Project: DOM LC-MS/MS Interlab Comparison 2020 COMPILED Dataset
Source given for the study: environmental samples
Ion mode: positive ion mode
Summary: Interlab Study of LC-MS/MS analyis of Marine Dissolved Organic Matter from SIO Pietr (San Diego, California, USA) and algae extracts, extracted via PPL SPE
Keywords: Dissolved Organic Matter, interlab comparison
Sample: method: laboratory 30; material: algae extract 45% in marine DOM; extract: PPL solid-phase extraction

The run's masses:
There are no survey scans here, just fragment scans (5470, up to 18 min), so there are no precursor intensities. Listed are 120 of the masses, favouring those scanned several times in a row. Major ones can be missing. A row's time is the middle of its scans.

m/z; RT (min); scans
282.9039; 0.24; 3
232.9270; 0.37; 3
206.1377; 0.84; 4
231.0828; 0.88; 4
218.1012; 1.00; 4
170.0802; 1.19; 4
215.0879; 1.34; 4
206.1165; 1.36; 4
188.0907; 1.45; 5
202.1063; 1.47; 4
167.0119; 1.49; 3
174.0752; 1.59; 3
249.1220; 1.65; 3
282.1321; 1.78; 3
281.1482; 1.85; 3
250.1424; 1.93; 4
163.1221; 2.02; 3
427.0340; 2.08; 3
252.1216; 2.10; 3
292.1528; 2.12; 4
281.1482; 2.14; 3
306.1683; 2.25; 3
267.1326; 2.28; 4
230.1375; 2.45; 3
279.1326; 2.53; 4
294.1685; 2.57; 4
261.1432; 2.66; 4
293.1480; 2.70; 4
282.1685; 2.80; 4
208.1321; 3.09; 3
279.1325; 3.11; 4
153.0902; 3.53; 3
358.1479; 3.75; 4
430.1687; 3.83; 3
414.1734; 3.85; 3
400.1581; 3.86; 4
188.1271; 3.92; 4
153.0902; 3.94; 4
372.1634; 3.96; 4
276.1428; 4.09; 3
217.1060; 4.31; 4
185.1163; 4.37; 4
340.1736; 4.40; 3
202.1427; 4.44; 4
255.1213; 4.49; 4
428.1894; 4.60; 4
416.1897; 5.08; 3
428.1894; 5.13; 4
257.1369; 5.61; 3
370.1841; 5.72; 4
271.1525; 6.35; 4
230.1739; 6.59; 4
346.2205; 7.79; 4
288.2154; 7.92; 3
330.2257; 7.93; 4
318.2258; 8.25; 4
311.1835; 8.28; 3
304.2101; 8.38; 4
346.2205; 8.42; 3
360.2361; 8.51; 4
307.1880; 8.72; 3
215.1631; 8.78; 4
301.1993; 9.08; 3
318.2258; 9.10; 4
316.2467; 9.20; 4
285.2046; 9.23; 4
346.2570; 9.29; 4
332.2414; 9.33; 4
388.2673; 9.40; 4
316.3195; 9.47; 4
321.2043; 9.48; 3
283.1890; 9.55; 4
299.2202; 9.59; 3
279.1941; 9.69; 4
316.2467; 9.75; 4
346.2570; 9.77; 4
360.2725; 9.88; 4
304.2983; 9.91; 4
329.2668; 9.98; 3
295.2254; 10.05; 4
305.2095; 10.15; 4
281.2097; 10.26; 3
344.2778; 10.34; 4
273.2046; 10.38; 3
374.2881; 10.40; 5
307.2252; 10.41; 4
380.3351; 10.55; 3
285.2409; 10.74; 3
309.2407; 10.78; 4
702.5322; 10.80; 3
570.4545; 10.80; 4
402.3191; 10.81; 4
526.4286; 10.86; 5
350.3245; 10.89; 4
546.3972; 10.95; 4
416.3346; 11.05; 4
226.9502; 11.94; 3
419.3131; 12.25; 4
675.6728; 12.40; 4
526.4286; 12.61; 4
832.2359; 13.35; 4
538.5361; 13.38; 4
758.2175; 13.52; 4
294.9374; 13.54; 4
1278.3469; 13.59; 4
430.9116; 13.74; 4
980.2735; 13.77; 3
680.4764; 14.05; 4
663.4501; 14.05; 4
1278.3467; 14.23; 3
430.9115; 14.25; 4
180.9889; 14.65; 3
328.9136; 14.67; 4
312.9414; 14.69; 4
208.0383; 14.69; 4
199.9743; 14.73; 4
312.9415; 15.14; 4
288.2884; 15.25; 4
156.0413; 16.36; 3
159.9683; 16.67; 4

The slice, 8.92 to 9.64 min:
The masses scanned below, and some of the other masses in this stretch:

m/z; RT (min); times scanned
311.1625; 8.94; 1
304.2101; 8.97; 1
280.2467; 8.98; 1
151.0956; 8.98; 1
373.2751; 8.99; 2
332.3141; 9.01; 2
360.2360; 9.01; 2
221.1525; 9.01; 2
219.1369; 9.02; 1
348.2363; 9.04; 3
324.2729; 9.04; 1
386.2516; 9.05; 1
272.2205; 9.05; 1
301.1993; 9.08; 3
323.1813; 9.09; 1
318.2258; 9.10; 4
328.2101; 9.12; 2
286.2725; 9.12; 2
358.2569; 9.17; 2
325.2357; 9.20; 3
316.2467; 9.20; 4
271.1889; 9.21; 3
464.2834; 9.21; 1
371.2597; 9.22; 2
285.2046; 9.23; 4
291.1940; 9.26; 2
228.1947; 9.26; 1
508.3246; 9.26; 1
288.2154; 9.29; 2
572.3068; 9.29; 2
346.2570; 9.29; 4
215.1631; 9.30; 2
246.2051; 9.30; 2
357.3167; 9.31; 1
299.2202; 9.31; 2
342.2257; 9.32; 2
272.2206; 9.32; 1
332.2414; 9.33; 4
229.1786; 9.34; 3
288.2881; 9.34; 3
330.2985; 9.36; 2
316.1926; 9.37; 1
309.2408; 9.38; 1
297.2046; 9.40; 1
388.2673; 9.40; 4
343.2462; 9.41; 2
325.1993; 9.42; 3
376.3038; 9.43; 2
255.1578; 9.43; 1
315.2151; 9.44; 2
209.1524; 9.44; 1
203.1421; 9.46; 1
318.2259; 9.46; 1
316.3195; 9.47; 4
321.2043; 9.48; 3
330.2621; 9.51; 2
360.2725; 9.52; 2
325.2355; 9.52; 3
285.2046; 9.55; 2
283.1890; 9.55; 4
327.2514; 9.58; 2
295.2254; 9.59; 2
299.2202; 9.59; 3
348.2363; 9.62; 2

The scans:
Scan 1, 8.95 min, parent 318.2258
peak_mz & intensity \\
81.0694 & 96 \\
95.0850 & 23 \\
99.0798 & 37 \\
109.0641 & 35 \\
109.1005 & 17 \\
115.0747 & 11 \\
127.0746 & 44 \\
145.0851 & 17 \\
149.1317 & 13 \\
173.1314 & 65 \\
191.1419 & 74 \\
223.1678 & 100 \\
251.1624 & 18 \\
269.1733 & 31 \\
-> The ion is C16H32NO5+. Estimated probability 1.00.
Peak assignments:
269.1733 C15H25O4+
251.1624 C15H23O3+
223.1678 C14H23O2+
191.1419 C13H19O+
173.1314 C13H17+
149.1317 C11H17+
145.0851 C7H13O3+ (loss of C9H19NO2)
127.0746 C7H11O2+ (loss of C9H21NO3)
115.0747 C6H11O2+
109.1005 C8H13+
109.0641 C7H9O+
99.0798 C6H11O+
95.0850 C7H11+
81.0694 C6H9+

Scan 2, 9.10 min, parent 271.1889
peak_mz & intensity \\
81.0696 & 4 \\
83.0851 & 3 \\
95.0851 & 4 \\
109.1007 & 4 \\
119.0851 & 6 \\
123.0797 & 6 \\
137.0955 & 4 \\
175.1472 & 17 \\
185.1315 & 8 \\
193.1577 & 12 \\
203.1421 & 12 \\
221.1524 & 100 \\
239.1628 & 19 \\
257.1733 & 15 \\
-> A weak lead: FA 14:2;O2 methyl ester, C15H26O4, [M+H]+. Estimated probability 0.52.
Peak assignments:
257.1733 C14H25O4+ (loss of CH2)
239.1628 C14H23O3+ (loss of CH4O)
221.1524 C14H21O2+
203.1421 C14H19O+
193.1577 C13H21O+ (loss of C2H6O3)
185.1315 C14H17+
175.1472 C13H19+
123.0797 C8H11O+ (loss of C7H16O3)
119.0851 C9H11+
95.0851 C7H11+ (loss of C8H16O4)

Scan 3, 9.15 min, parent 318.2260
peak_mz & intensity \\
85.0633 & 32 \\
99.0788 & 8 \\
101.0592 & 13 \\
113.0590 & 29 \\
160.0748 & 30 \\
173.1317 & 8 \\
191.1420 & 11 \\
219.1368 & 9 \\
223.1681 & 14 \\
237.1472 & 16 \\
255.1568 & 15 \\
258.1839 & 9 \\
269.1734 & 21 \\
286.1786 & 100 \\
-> The ion is C16H32NO5+. Estimated probability 0.91.
Peak assignments:
269.1734 C15H25O4+
255.1568 C14H23O4+
237.1472 C14H21O3+
223.1681 C14H23O2+
219.1368 C14H19O2+
191.1420 C13H19O+
173.1317 C13H17+
160.0748 C10H10NO+
113.0590 C6H9O2+
101.0592 C5H9O2+
85.0633 C5H9O+

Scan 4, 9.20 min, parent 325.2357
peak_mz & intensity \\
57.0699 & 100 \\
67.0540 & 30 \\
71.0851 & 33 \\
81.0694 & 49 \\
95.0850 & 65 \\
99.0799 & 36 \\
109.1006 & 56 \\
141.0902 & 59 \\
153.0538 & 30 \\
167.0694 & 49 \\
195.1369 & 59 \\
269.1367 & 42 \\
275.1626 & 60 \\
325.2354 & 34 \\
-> Ion C19H33O4+, likely [M+H]+ of C19H32O4; structure open. Estimated probability 0.86.
Peak assignments:
325.2354 precursor
195.1369 C12H19O2+ (loss of C7H14O2)
167.0694 C9H11O3+ (loss of C10H22O)
153.0538 C8H9O3+ (loss of C11H24O)
141.0902 C8H13O2+ (loss of C11H20O2)
109.1006 C8H13+
99.0799 C6H11O+
95.0850 C7H11+
81.0694 C6H9+
71.0851 C5H11+
67.0540 C5H7+
57.0699 C4H9+

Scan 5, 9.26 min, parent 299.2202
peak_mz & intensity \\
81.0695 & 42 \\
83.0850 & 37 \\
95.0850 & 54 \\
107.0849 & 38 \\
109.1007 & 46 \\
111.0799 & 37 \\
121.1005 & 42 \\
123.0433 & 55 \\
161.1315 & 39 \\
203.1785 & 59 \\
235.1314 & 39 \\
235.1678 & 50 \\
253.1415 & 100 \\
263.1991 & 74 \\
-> The ion is C17H31O4+. Estimated probability 1.00.
Peak assignments:
263.1991 C17H27O2+ (loss of 2 H2O)
235.1678 C15H23O2+
203.1785 C15H23+
161.1315 C12H17+
123.0433 C7H7O2+
121.1005 C9H13+ (loss of C8H18O4)
111.0799 C7H11O+ (loss of C10H20O3)
109.1007 C8H13+ (loss of C9H18O4)
107.0849 C8H11+ (loss of C9H20O4)
95.0850 C7H11+
83.0850 C6H11+
81.0695 C6H9+

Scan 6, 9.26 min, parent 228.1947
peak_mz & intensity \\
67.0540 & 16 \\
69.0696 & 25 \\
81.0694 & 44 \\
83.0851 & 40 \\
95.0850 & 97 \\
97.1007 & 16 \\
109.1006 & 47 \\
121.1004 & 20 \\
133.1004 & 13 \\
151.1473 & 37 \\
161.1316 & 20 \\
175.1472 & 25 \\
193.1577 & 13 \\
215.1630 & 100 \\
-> The ion is C13H26NO2+. Estimated probability 0.99.
Peak assignments:
193.1577 C13H21O+ (loss of H2O + NH3)
175.1472 C13H19+ (loss of 2 H2O + NH3)
161.1316 C12H17+
151.1473 C11H19+ (loss of C2H7NO2)
133.1004 C10H13+
121.1004 C9H13+
109.1006 C8H13+ (loss of C5H13NO2)
97.1007 C7H13+ (loss of C6H13NO2)
95.0850 C7H11+ (loss of C6H15NO2)
83.0851 C6H11+ (loss of C7H15NO2)
81.0694 C6H9+ (loss of C7H17NO2)
69.0696 C5H9+ (loss of C8H17NO2)
67.0540 C5H7+ (loss of C8H19NO2)

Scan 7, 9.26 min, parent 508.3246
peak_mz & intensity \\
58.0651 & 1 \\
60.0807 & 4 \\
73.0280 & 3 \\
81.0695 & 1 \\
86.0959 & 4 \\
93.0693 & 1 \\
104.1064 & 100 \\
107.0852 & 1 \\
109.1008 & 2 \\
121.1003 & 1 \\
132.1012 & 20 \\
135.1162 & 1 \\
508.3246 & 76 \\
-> [M+H]+ of C28H45NO7; a weak lead is CCC=CCC=CCC=CCC=CCC=CCC(=O)OCC(O)COC(OCC[N+](C)(C)C)C(=O)[O-] or something close to it. Estimated probability 0.52.
Structure candidates for C28H45NO7 [M+H]+, most likely first:
CCC=CCC=CCC=CCC=CCC=CCC(=O)OCC(O)COC(OCC[N+](C)(C)C)C(=O)[O-] (47%)
none of these (53%)
Peak assignments:
508.3246 precursor
132.1012 C6H14NO2+
104.1064 C5H14NO+
86.0959 C5H12N+
60.0807 C3H10N+

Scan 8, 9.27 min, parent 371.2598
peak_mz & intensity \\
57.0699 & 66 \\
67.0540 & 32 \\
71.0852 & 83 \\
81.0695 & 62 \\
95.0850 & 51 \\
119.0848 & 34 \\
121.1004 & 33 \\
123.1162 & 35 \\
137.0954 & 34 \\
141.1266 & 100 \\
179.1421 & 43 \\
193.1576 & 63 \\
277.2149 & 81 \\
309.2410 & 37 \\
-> Ranked ion formulas (unconfirmed): C21H39O3S+ 0.42. By mass alone: 141.1266 C9H17O+, 137.0954 C9H13O+, 123.1162 C9H15+, 121.1004 C9H13+, 119.0848 C9H11+, 95.0850 C7H11+, 81.0695 C6H9+, 71.0852 C5H11+, 67.0540 C5H7+, 57.0699 C4H9+.

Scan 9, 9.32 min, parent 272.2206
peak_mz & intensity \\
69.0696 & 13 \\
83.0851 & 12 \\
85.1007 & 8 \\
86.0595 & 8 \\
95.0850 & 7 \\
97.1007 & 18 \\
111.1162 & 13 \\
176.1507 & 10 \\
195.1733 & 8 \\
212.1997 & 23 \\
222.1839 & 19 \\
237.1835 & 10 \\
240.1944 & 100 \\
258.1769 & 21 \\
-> Ion C15H30NO3+, likely [M+H]+ of C15H29NO3; structure open. Estimated probability 0.87.
Peak assignments:
240.1944 C14H26NO2+ (loss of CH4O)
237.1835 C15H25O2+ (loss of H2O + NH3)
222.1839 C14H24NO+
212.1997 C13H26NO+ (loss of C2H4O2)
195.1733 C13H23O+ (loss of C2H7NO2)
111.1162 C8H15+ (loss of C7H15NO3)
97.1007 C7H13+ (loss of C8H17NO3)
95.0850 C7H11+ (loss of C8H19NO3)
86.0595 C4H8NO+ (loss of C11H22O2)
85.1007 C6H13+ (loss of C9H17NO3)
83.0851 C6H11+ (loss of C9H19NO3)
69.0696 C5H9+

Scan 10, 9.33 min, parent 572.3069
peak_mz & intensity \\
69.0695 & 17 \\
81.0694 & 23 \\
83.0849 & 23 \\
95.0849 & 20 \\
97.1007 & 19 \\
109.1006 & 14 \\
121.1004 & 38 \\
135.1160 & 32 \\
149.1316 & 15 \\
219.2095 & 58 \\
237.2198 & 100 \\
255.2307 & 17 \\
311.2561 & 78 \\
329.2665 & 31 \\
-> Likely the lipid SQMG 16:1 (C25H46O11S, [M+NH4]+). Estimated probability 0.79.
Peak assignments:
329.2665 C19H37O4+
311.2561 C19H35O3+
255.2307 C16H31O2+
237.2198 C16H29O+
219.2095 C16H27+
149.1316 C11H17+
135.1160 C10H15+
121.1004 C9H13+
109.1006 C8H13+
97.1007 C7H13+
95.0849 C7H11+
83.0849 C6H11+
81.0694 C6H9+
69.0695 C5H9+

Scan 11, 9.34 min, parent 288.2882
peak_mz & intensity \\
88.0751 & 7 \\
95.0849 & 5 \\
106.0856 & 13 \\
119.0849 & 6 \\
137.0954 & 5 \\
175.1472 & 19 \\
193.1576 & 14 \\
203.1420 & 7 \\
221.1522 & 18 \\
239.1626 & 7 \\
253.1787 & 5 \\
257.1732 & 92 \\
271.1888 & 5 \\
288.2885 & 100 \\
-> Ion C17H38NO2+, likely [M+NH4]+ of C17H34O2; structure open. Much of the strong signal is not assigned to this ion.

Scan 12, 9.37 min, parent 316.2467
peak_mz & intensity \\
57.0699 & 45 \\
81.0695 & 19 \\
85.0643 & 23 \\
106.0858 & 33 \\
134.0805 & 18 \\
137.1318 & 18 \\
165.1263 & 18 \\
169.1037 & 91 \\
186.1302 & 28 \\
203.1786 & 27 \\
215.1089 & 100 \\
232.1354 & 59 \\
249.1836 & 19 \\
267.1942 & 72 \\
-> The ion is C17H34NO4+. Estimated probability 0.97.
Peak assignments:
267.1942 C16H27O3+
249.1836 C16H25O2+
203.1786 C15H23+
165.1263 C11H17O+
137.1318 C10H17+ (loss of C7H17NO4)
85.0643 C5H9O+
81.0695 C6H9+
57.0699 C4H9+

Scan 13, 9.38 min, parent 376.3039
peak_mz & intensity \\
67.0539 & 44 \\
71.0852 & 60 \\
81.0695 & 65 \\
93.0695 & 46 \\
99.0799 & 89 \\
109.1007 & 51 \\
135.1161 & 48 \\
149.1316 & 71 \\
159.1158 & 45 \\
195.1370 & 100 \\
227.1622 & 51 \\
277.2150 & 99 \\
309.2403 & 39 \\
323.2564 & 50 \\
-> Ion formula probably C20H42NO5+. Estimated probability 0.59.
Peak assignments:
323.2564 C20H35O3+ (loss of 2 H2O + NH3)
309.2403 C19H33O3+
277.2150 C18H29O2+
195.1370 C12H19O2+
159.1158 C12H15+
149.1316 C11H17+
135.1161 C10H15+
109.1007 C8H13+
99.0799 C6H11O+
93.0695 C7H9+
81.0695 C6H9+
71.0852 C5H11+
67.0539 C5H7+

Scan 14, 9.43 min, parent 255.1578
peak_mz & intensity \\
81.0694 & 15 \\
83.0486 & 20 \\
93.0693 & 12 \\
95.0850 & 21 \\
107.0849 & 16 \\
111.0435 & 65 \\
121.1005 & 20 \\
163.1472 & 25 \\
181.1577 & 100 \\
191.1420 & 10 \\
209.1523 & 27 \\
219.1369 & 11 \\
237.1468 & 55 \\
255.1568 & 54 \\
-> The ion is C14H23O4+. Estimated probability 1.00.
Peak assignments:
255.1568 precursor
237.1468 C14H21O3+ (loss of H2O)
219.1369 C14H19O2+ (loss of 2 H2O)
209.1523 C13H21O2+ (loss of CH2O2)
191.1420 C13H19O+ (loss of CH2O2 + H2O)
181.1577 C12H21O+ (loss of C2H2O3)
163.1472 C12H19+ (loss of C2H4O4)
121.1005 C9H13+ (loss of C5H10O4)
111.0435 C6H7O2+ (loss of C8H16O2)
107.0849 C8H11+ (loss of C6H12O4)
95.0850 C7H11+ (loss of C7H12O4)
93.0693 C7H9+ (loss of C7H14O4)
83.0486 C5H7O+ (loss of C9H16O3)
81.0694 C6H9+ (loss of C8H14O4)

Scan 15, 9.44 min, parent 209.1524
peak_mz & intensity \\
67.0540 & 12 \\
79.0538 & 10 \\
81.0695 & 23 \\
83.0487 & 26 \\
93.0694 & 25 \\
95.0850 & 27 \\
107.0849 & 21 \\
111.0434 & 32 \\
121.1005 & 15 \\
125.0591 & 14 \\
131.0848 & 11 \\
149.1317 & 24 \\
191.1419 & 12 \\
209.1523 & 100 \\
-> The ion is C13H21O2+. Estimated probability 1.00.
Peak assignments:
209.1523 precursor
191.1419 C13H19O+ (loss of H2O)
149.1317 C11H17+ (loss of C2H4O2)
131.0848 C10H11+
125.0591 C7H9O2+ (loss of C6H12)
121.1005 C9H13+ (loss of C4H8O2)
111.0434 C6H7O2+ (loss of C7H14)
107.0849 C8H11+ (loss of C5H10O2)
95.0850 C7H11+ (loss of C6H10O2)
93.0694 C7H9+ (loss of C6H12O2)
83.0487 C5H7O+ (loss of C8H14O)
81.0695 C6H9+ (loss of C7H12O2)
79.0538 C6H7+ (loss of C7H14O2)
67.0540 C5H7+ (loss of C8H14O2)

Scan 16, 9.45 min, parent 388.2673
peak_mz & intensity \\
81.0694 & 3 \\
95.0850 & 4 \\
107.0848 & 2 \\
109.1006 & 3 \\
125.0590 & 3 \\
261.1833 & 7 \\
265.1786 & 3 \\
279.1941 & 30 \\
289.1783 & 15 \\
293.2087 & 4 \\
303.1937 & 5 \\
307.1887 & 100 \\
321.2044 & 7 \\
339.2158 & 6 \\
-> Ion C20H38NO6+, likely [M+NH4]+ of C20H34O6; structure open. Estimated probability 0.99.
Peak assignments:
321.2044 C19H29O4+
307.1887 C18H27O4+
303.1937 C19H27O3+
293.2087 C18H29O3+
289.1783 C18H25O3+
279.1941 C17H27O3+
261.1833 C17H25O2+

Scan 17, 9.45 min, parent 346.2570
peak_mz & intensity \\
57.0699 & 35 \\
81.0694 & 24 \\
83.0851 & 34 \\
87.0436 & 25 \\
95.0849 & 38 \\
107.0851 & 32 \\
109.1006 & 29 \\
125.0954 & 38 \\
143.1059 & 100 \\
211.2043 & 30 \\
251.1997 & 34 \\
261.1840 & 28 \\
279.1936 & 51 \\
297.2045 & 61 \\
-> The ion is C18H36NO5+. Estimated probability 1.00.
Peak assignments:
297.2045 C17H29O4+
279.1936 C17H27O3+
261.1840 C17H25O2+
251.1997 C16H27O2+
211.2043 C14H27O+ (loss of C4H9NO4)
143.1059 C8H15O2+
125.0954 C8H13O+
109.1006 C8H13+
107.0851 C8H11+
95.0849 C7H11+
87.0436 C4H7O2+
83.0851 C6H11+
81.0694 C6H9+
57.0699 C4H9+

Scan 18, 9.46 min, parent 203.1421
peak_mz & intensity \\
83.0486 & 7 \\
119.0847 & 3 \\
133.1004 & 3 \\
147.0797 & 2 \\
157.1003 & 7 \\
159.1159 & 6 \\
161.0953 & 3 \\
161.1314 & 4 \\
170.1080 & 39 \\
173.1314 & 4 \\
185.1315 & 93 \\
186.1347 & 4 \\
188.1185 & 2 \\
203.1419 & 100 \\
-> The ion is C14H19O+. Estimated probability 1.00.
Peak assignments:
203.1419 precursor
185.1315 C14H17+ (loss of H2O)
173.1314 C13H17+ (loss of CH2O)
170.1080 C13H14+•
159.1159 C12H15+ (loss of C2H4O)
157.1003 C12H13+ (loss of C2H6O)
83.0486 C5H7O+ (loss of C9H12)

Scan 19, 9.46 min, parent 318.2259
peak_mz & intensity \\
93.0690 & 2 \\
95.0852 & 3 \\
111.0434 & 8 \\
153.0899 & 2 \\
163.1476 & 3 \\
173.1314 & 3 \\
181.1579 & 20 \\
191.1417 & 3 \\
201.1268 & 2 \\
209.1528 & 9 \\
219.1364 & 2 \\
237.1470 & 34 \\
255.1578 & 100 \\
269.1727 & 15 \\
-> Ion C16H32NO5+, likely [M+NH4]+ of C16H28O5; structure open. Estimated probability 0.97.
Peak assignments:
269.1727 C15H25O4+
255.1578 C14H23O4+
237.1470 C14H21O3+
209.1528 C13H21O2+
181.1579 C12H21O+ (loss of C4H11NO4)
111.0434 C6H7O2+

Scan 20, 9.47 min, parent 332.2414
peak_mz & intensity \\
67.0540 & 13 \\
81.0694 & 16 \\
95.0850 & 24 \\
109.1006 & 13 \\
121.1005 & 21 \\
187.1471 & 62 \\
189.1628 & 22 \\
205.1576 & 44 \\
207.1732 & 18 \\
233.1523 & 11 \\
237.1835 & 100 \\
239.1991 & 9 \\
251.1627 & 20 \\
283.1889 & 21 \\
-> The ion is C17H34NO5+. Estimated probability 1.00.
Peak assignments:
283.1889 C16H27O4+
251.1627 C15H23O3+
239.1991 C15H27O2+ (loss of C2H7NO3)
237.1835 C15H25O2+
233.1523 C15H21O2+
207.1732 C14H23O+
205.1576 C14H21O+
189.1628 C14H21+
187.1471 C14H19+
121.1005 C9H13+
109.1006 C8H13+
95.0850 C7H11+
81.0694 C6H9+
67.0540 C5H7+

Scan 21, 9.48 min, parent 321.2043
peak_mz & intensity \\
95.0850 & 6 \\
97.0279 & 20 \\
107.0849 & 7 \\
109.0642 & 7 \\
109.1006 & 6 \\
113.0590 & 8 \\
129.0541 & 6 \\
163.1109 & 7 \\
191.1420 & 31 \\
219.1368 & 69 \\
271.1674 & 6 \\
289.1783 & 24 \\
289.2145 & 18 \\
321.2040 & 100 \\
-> The ion is C19H29O4+. May be an in-source fragment. Estimated probability 1.00.
Peak assignments:
321.2040 precursor
289.1783 C18H25O3+ (loss of CH4O)
271.1674 C18H23O2+
219.1368 C14H19O2+ (loss of C5H10O2)
191.1420 C13H19O+ (loss of C6H10O3)
163.1109 C11H15O+ (loss of C8H14O3)
129.0541 C6H9O3+ (loss of C13H20O)
113.0590 C6H9O2+
109.1006 C8H13+
109.0642 C7H9O+
107.0849 C8H11+
97.0279 C5H5O2+
95.0850 C7H11+

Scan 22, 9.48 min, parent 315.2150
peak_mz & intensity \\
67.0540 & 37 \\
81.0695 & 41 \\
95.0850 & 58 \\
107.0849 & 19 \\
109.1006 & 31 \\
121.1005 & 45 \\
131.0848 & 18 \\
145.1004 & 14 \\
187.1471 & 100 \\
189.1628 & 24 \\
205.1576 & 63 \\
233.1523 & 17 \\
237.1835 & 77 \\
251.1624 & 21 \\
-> Ion C17H31O5+, likely [M+H]+ of C17H30O5; structure open. Estimated probability 0.99.
Peak assignments:
251.1624 C15H23O3+
237.1835 C15H25O2+ (loss of C2H6O3)
233.1523 C15H21O2+
205.1576 C14H21O+
189.1628 C14H21+
187.1471 C14H19+
145.1004 C11H13+
131.0848 C10H11+
121.1005 C9H13+ (loss of C8H18O5)
109.1006 C8H13+
107.0849 C8H11+
95.0850 C7H11+
81.0695 C6H9+
67.0540 C5H7+

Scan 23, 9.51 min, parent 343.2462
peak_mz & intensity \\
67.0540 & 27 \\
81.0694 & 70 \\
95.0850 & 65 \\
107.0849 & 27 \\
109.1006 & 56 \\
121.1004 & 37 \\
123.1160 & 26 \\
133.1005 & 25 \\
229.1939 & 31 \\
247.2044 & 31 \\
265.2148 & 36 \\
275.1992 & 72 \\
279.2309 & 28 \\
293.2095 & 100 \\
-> Level 3: related to the [M+CH3OH+H]+ ion of Nephromopsic acid, CCCCCCCCCCCCCC1OC(=O)C(C)C1C(=O)O, with -CH4 (-16.0313 Da). That gives C18H30O4 ([M+CH3OH+H]+). Treat the relationship as a lead only.
Peak assignments:
293.2095 C18H29O3+
279.2309 C18H31O2+ (loss of CH2O2 + H2O)
275.1992 C18H27O2+
265.2148 C17H29O2+ (loss of C2H6O3)
247.2044 C17H27O+
229.1939 C17H25+
133.1005 C10H13+
123.1160 C9H15+
121.1004 C9H13+
109.1006 C8H13+
107.0849 C8H11+
95.0850 C7H11+
81.0694 C6H9+
67.0540 C5H7+

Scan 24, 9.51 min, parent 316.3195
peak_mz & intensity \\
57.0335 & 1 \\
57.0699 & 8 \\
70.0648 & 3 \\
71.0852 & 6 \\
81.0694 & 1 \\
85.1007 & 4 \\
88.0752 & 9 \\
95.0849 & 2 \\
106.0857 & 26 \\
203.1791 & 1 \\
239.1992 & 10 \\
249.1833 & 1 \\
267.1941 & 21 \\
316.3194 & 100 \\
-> The ion is C19H42NO2+. Estimated probability 0.93.
Peak assignments:
316.3194 precursor
95.0849 C7H11+
85.1007 C6H13+
81.0694 C6H9+
71.0852 C5H11+
57.0699 C4H9+

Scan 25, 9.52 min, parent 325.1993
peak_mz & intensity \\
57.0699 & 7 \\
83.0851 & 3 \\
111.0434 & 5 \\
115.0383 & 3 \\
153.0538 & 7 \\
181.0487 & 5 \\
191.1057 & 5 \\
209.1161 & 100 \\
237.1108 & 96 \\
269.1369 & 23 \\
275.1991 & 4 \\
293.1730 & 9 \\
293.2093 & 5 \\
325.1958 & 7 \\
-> Ion C18H29O5+, likely [M+H]+ of C18H28O5; structure open. Estimated probability 0.82.
Peak assignments:
325.1958 precursor
293.1730 C17H25O4+ (loss of CH4O)
269.1369 C14H21O5+ (loss of C4H8)
237.1108 C13H17O4+ (loss of C5H12O)
209.1161 C12H17O3+ (loss of C6H12O2)
191.1057 C12H15O2+ (loss of C6H14O3)
181.0487 C9H9O4+ (loss of C9H20O)
153.0538 C8H9O3+ (loss of C10H20O2)
111.0434 C6H7O2+
57.0699 C4H9+

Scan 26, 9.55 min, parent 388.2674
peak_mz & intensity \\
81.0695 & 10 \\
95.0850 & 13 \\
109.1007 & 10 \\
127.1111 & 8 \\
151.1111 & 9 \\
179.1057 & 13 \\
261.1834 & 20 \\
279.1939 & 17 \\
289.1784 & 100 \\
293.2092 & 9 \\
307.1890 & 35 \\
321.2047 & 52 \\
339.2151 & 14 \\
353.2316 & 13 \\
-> Ion C20H38NO6+, likely [M+NH4]+ of C20H34O6; structure open. Estimated probability 0.97.
Peak assignments:
339.2151 C19H31O5+
321.2047 C19H29O4+
307.1890 C18H27O4+
293.2092 C18H29O3+
289.1784 C18H25O3+
279.1939 C17H27O3+
261.1834 C17H25O2+
179.1057 C11H15O2+
151.1111 C10H15O+
127.1111 C8H15O+
109.1007 C8H13+
95.0850 C7H11+
81.0695 C6H9+

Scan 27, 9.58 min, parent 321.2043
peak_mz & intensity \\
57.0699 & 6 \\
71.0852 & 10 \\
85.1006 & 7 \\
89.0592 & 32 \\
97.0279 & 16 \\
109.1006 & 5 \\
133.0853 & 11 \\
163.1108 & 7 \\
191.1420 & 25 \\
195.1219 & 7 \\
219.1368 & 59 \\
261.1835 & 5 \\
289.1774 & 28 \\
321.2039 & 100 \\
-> The ion is C19H29O4+. May be an in-source fragment. Estimated probability 1.00.
Peak assignments:
321.2039 precursor
289.1774 C18H25O3+ (loss of CH4O)
261.1835 C17H25O2+ (loss of C2H4O2)
219.1368 C14H19O2+ (loss of C5H10O2)
191.1420 C13H19O+ (loss of C6H10O3)
163.1108 C11H15O+ (loss of C8H14O3)
109.1006 C8H13+
97.0279 C5H5O2+
85.1006 C6H13+
71.0852 C5H11+
57.0699 C4H9+

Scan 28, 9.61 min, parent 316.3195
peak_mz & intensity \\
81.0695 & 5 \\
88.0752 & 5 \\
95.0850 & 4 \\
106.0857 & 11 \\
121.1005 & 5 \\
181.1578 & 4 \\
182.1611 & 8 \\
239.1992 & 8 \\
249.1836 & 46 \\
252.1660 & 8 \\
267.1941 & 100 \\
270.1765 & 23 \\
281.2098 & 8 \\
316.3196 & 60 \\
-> Ion C19H42NO2+, likely [M+NH4]+ of C19H38O2; structure open. Much of the strong signal is not assigned to this ion.

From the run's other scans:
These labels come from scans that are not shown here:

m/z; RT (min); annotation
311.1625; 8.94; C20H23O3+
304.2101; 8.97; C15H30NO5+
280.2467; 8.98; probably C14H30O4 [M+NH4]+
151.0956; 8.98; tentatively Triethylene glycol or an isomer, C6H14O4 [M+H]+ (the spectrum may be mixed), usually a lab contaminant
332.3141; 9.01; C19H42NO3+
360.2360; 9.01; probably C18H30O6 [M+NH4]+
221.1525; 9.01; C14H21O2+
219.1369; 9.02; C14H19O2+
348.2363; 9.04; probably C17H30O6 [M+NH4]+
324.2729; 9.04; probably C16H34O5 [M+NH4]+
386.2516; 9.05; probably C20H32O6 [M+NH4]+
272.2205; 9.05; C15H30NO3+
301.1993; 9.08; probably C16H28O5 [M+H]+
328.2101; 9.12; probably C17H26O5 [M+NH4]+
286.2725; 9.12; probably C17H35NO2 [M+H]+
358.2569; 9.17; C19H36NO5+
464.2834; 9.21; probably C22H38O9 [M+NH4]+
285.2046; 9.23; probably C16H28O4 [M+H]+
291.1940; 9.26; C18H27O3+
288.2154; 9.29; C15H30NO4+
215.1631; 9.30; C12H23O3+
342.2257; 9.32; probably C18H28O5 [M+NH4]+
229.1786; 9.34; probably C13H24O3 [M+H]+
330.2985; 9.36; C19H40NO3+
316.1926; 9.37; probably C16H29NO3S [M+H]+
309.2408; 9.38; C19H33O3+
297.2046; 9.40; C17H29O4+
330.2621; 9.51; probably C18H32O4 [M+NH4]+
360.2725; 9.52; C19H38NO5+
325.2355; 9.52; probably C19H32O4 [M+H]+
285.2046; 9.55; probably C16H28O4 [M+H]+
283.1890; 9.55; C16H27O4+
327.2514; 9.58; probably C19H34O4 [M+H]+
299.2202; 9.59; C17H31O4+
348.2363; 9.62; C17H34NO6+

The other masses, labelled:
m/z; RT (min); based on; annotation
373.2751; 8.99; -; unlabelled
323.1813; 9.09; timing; probably [M+Na]+ of the molecule that gives 301.1993 (C16H28O5)
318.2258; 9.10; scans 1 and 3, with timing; probably [M+NH4]+ of the molecule that gives 301.1993 (C16H28O5)
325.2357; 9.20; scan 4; probably C19H32O4 [M+H]+
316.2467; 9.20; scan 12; C17H34NO4+
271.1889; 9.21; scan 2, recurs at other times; tentatively FA 14:2;O2 methyl ester, C15H26O4 [M+H]+ (perhaps background, or a peak's tail)
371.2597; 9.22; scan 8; unlabelled
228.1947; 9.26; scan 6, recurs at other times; C13H26NO2+ (perhaps background, or a peak's tail)
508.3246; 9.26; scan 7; tentatively CCC=CCC=CCC=CCC=CCC=CCC(=O)OCC(O)COC(OCC[N+](C)(C)C)C(=O)[O-] or an isomer, C28H45NO7 [M+H]+
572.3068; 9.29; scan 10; likely SQMG 16:1, C25H46O11S [M+NH4]+
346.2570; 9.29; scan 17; C18H36NO5+
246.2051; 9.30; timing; probably [M+NH4]+ of the molecule that gives 229.1786 (C13H24O3)
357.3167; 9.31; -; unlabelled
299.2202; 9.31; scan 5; C17H31O4+
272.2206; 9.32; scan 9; probably C15H29NO3 [M+H]+
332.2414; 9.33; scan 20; C17H34NO5+
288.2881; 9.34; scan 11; probably C17H34O2 [M+NH4]+ (the spectrum may be mixed)
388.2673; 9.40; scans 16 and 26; probably C20H34O6 [M+NH4]+
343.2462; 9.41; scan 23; probably C18H30O4 [M+CH3OH+H]+
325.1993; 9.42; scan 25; probably C18H28O5 [M+H]+
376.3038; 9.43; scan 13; tentatively C20H42NO5+
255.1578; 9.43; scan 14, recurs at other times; C14H23O4+ (perhaps background, or a peak's tail)
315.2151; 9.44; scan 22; probably C17H30O5 [M+H]+
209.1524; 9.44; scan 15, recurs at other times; C13H21O2+ (perhaps background, or a peak's tail)
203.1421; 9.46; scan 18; C14H19O+
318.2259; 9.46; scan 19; probably C16H28O5 [M+NH4]+
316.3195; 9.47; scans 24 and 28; probably C19H38O2 [M+NH4]+ (the spectrum may be mixed)
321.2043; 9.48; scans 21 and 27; C19H29O4+
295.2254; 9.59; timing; probably [M+H-H2O]+ of the molecule that gives 330.2621 (C18H32O4)

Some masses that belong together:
- At 9.08 min, 3 masses probably come from one molecule, C16H28O5: 301.1993 [M+H]+, 323.1813 [M+Na]+ and 318.2258 [M+NH4]+.
- At 9.34 min, 2 masses probably come from one molecule, C13H24O3: 229.1786 [M+H]+ and 246.2051 [M+NH4]+.
- At 9.51 min, 2 masses probably come from one molecule, C18H32O4: 330.2621 [M+NH4]+ and 295.2254 [M+H-H2O]+.